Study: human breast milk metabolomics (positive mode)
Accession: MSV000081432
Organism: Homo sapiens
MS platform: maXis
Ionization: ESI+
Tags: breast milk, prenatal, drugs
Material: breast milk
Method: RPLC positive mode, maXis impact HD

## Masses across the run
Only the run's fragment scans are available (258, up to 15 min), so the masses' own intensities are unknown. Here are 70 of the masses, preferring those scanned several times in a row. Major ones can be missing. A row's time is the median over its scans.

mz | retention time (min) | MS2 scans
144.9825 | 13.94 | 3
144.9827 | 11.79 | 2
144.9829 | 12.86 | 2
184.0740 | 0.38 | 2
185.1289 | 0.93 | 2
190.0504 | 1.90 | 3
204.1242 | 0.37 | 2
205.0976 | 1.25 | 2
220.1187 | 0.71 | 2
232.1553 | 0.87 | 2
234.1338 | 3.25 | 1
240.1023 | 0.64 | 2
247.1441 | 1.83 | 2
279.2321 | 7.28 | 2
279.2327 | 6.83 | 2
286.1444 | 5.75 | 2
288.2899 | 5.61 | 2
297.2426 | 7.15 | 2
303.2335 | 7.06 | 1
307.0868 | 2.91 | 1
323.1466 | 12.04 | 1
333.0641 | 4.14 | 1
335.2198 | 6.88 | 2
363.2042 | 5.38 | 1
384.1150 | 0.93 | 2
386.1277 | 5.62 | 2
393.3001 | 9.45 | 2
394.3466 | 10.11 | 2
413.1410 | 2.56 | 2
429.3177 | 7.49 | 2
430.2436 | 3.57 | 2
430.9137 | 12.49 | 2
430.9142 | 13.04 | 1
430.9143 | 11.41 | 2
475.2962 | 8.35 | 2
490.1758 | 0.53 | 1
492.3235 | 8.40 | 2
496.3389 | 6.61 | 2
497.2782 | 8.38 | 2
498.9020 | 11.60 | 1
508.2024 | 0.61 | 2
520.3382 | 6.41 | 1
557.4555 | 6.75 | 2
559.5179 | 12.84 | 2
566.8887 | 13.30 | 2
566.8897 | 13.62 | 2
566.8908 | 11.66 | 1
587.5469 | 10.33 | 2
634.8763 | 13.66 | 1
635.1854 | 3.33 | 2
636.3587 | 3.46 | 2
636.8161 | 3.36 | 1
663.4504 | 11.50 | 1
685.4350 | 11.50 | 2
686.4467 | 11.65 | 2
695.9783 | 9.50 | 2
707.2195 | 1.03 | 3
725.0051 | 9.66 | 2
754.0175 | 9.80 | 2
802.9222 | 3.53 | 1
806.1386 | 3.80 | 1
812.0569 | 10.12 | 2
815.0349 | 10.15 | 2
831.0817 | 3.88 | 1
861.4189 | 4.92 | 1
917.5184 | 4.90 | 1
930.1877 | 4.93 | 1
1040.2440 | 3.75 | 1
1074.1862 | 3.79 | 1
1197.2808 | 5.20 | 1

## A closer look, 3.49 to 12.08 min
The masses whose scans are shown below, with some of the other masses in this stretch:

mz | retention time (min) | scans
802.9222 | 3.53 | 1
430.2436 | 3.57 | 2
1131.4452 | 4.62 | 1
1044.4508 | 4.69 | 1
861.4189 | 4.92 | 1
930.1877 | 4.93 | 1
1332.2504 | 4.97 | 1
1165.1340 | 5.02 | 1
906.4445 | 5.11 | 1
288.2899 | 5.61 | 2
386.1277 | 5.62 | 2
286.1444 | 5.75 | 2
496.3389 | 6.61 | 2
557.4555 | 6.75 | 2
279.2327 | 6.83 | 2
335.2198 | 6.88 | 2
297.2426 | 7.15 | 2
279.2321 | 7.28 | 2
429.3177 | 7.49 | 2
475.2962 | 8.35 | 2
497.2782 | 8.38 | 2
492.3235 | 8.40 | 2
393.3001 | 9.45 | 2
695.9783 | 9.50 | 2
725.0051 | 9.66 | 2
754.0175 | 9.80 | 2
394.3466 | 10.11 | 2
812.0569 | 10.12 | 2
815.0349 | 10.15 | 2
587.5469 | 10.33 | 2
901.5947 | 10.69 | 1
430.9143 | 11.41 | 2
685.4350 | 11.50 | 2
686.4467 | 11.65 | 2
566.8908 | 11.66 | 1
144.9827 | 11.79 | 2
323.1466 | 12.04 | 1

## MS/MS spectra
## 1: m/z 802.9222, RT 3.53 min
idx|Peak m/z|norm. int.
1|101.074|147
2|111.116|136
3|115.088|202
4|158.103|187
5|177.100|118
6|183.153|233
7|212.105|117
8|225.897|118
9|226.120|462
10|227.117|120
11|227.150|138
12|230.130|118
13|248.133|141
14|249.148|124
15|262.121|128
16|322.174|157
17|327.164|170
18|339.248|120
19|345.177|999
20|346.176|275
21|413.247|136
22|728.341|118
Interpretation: Small ions: 115.088 C5H11N2O+, 111.116 C8H15+. No formula scored well. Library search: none.

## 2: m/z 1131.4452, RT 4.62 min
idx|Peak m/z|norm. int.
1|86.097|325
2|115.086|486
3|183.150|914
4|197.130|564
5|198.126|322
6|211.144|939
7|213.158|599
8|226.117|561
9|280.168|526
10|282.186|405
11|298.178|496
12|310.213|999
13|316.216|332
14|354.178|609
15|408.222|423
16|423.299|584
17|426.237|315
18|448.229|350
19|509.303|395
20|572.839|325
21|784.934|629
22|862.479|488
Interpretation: Small ions: 115.086 C5H11N2O+, 86.097 C5H12N+. No formula scored well. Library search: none.

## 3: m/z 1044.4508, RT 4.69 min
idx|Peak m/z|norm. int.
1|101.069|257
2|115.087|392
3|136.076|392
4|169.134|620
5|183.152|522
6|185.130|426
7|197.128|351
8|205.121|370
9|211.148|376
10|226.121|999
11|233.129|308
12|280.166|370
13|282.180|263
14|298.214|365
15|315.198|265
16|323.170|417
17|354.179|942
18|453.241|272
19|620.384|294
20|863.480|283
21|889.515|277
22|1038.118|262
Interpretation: Small ions: 115.087 C5H11N2O+. No formula scored well. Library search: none.

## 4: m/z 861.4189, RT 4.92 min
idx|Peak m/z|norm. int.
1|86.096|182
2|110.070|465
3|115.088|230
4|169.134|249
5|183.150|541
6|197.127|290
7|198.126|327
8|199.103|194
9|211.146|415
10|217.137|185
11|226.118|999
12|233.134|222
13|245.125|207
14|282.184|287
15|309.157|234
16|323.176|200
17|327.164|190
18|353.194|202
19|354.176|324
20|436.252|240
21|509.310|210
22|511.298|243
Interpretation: Small ions: 115.088 C5H11N2O+, 86.096 C5H12N+. No formula scored well. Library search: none.

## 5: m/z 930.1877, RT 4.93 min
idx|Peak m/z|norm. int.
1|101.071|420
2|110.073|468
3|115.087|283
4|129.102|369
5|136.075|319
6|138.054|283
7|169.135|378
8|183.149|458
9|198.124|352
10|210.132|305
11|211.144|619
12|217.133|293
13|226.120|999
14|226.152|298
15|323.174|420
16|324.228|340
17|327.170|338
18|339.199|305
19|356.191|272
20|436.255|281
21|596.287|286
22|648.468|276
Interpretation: Small ions: 115.087 C5H11N2O+, 101.071 C4H9N2O+. No formula scored well. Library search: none.

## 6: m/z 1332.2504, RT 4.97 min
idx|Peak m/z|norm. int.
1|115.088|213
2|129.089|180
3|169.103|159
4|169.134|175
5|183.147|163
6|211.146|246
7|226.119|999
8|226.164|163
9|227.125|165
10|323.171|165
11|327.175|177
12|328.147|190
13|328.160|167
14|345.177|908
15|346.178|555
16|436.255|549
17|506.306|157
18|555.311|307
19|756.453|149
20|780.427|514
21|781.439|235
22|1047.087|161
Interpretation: Small ions: 115.088 C5H11N2O+. No formula scored well. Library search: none.

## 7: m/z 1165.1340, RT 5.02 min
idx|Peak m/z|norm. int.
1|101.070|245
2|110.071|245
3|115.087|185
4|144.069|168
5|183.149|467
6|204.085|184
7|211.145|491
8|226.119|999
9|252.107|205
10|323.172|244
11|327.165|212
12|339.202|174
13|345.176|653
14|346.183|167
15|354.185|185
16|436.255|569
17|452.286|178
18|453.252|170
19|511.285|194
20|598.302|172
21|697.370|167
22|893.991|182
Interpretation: Small ions: 115.087 C5H11N2O+, 101.070 C4H9N2O+. No formula scored well. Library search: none.

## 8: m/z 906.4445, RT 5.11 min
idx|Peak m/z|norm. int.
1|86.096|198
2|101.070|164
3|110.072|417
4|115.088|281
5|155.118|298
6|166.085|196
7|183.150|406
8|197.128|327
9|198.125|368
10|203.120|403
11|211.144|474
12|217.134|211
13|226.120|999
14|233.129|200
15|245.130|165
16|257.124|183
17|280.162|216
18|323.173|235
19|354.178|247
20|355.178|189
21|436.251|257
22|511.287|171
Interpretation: Small ions: 115.088 C5H11N2O+, 101.070 C4H9N2O+, 86.096 C5H12N+. No formula scored well. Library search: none.

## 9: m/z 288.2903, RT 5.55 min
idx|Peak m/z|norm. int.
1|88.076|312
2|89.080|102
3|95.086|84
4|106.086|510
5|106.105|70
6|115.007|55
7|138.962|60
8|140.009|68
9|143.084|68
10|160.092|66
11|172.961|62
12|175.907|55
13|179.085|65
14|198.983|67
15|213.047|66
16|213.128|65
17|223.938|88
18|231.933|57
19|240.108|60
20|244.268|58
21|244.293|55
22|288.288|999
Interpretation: Ion formula C17H38NO2+; adduct and structure open.

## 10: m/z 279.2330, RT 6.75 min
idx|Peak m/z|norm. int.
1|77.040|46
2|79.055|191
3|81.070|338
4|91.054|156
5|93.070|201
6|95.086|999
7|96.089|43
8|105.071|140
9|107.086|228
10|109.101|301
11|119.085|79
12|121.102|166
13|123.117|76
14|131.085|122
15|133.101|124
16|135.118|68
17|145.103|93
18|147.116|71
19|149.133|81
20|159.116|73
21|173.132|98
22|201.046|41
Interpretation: [M+H]+ of C18H30O2. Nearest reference: FA 18:3; the fit is partial.
Peak formulas, by exact mass:
79.055 C6H7+
81.070 C6H9+
93.070 C7H9+
95.086 C7H11+
105.071 C8H9+
107.086 C8H11+
109.101 C8H13+
119.085 C9H11+
121.102 C9H13+
123.117 C9H15+
131.085 C10H11+
133.101 C10H13+
135.118 C10H15+
145.103 C11H13+
147.116 C11H15+
149.133 C11H17+

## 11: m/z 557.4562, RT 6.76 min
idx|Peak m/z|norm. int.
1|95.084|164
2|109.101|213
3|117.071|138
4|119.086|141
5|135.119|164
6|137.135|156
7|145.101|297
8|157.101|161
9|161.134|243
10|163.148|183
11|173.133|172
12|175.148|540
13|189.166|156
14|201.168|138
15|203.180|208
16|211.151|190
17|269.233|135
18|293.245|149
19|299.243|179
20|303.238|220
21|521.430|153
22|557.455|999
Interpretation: Appears at about the same time as scan 10, and the two masses fit one molecule, C18H30O2, as [M+H]+ there and [2M+H]+ here. That would make the ion C36H61O4+.
Peak formulas, by exact mass:
95.084 C7H11+
109.101 C8H13+
117.071 C9H9+
119.086 C9H11+
145.101 C11H13+
157.101 C12H13+
161.134 C12H17+
163.148 C12H19+
173.133 C13H17+
175.148 C13H19+
189.166 C14H21+
203.180 C15H23+
557.455 C36H61O4+ (precursor)
Chance of each structure for C36H60O4 [M+H]+:
CCC=CCC=CCC=CCC=CCC=CCCCC(=O)OC(CCCCCCCC)CCCCCCC(=O)O: 5%
CCC=CCC=CCC=CCC=CCC=CCCCC(=O)OC(CCCCCC)CCCCCCCCC(=O)O: 3%
CCC=CCC=CCC=CCC=CCC=CCCCC(=O)OC(CC)CCCCCCCCCCCCC(=O)O: 3%
none of these: 89%

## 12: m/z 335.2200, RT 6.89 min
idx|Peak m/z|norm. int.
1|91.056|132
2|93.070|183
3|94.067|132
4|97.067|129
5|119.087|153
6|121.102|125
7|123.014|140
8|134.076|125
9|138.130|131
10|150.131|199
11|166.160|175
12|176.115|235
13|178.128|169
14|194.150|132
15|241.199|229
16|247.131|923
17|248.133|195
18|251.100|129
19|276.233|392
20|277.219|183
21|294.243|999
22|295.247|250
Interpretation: Tentative composition C18H32NaO4+. This scan alone may not settle the call. Much of the strong signal is not assigned to this ion.

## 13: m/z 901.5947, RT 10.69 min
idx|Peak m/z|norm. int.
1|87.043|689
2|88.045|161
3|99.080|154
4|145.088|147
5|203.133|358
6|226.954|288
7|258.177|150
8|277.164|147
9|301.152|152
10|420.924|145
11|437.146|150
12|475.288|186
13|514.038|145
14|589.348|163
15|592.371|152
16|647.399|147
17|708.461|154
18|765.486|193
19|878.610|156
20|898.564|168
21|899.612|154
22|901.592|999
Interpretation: Small ions: 87.043 C4H7O2+. No formula scored well. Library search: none.

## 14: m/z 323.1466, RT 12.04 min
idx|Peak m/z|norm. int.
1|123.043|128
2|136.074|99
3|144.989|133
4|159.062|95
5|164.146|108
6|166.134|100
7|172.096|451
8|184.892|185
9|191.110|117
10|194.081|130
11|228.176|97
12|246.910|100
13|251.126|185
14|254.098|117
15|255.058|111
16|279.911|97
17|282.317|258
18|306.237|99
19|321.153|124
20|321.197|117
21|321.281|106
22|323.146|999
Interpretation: No formula scored well. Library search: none.

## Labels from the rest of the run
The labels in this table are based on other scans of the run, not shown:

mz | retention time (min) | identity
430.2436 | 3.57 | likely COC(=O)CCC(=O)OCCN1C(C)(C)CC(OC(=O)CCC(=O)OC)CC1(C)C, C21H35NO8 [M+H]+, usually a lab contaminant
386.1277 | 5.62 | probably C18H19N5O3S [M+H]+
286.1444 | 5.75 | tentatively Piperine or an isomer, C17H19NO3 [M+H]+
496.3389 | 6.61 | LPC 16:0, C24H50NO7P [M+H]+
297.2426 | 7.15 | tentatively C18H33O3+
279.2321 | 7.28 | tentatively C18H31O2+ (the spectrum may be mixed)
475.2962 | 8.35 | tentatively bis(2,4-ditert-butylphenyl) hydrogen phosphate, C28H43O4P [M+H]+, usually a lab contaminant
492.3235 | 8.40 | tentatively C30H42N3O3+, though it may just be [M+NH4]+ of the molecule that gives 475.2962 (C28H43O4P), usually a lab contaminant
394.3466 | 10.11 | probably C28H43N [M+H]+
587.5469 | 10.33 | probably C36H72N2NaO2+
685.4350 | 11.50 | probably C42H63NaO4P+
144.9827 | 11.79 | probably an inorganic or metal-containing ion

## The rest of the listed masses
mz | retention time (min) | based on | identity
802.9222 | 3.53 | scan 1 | unlabelled
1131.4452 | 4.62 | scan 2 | unlabelled
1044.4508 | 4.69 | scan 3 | unlabelled
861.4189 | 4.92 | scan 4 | unlabelled
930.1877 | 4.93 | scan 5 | unlabelled
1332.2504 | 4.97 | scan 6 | unlabelled
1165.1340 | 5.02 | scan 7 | unlabelled
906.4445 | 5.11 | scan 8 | unlabelled
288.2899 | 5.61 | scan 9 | probably C17H38NO2+
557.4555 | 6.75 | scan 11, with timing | probably [2M+H]+ of the molecule that gives 279.2327 (tentatively FA 18:3 or an isomer)
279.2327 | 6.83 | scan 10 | tentatively FA 18:3 or an isomer, C18H30O2 [M+H]+
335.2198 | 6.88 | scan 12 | tentatively C18H32NaO4+ (the spectrum may be mixed)
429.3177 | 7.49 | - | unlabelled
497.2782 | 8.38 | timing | probably [M+Na]+ of the molecule that gives 475.2962 (C28H43O4P), usually a lab contaminant
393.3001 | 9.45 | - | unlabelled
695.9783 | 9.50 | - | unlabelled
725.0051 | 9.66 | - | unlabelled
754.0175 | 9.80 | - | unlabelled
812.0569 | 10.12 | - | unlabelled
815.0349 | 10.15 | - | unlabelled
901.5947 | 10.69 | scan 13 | unlabelled
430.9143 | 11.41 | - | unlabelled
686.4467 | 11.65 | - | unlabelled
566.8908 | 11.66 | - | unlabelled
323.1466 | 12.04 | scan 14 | unlabelled

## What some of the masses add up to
- At 6.83 min, 2 masses probably come from one molecule, tentatively FA 18:3 or an isomer (C18H30O2): 279.2327 [M+H]+ and 557.4555 [2M+H]+.
- At 8.35 min, 2 masses probably come from one molecule, tentatively bis(2,4-ditert-butylphenyl) hydrogen phosphate (C28H43O4P), usually a lab contaminant: 475.2962 [M+H]+ and 497.2782 [M+Na]+.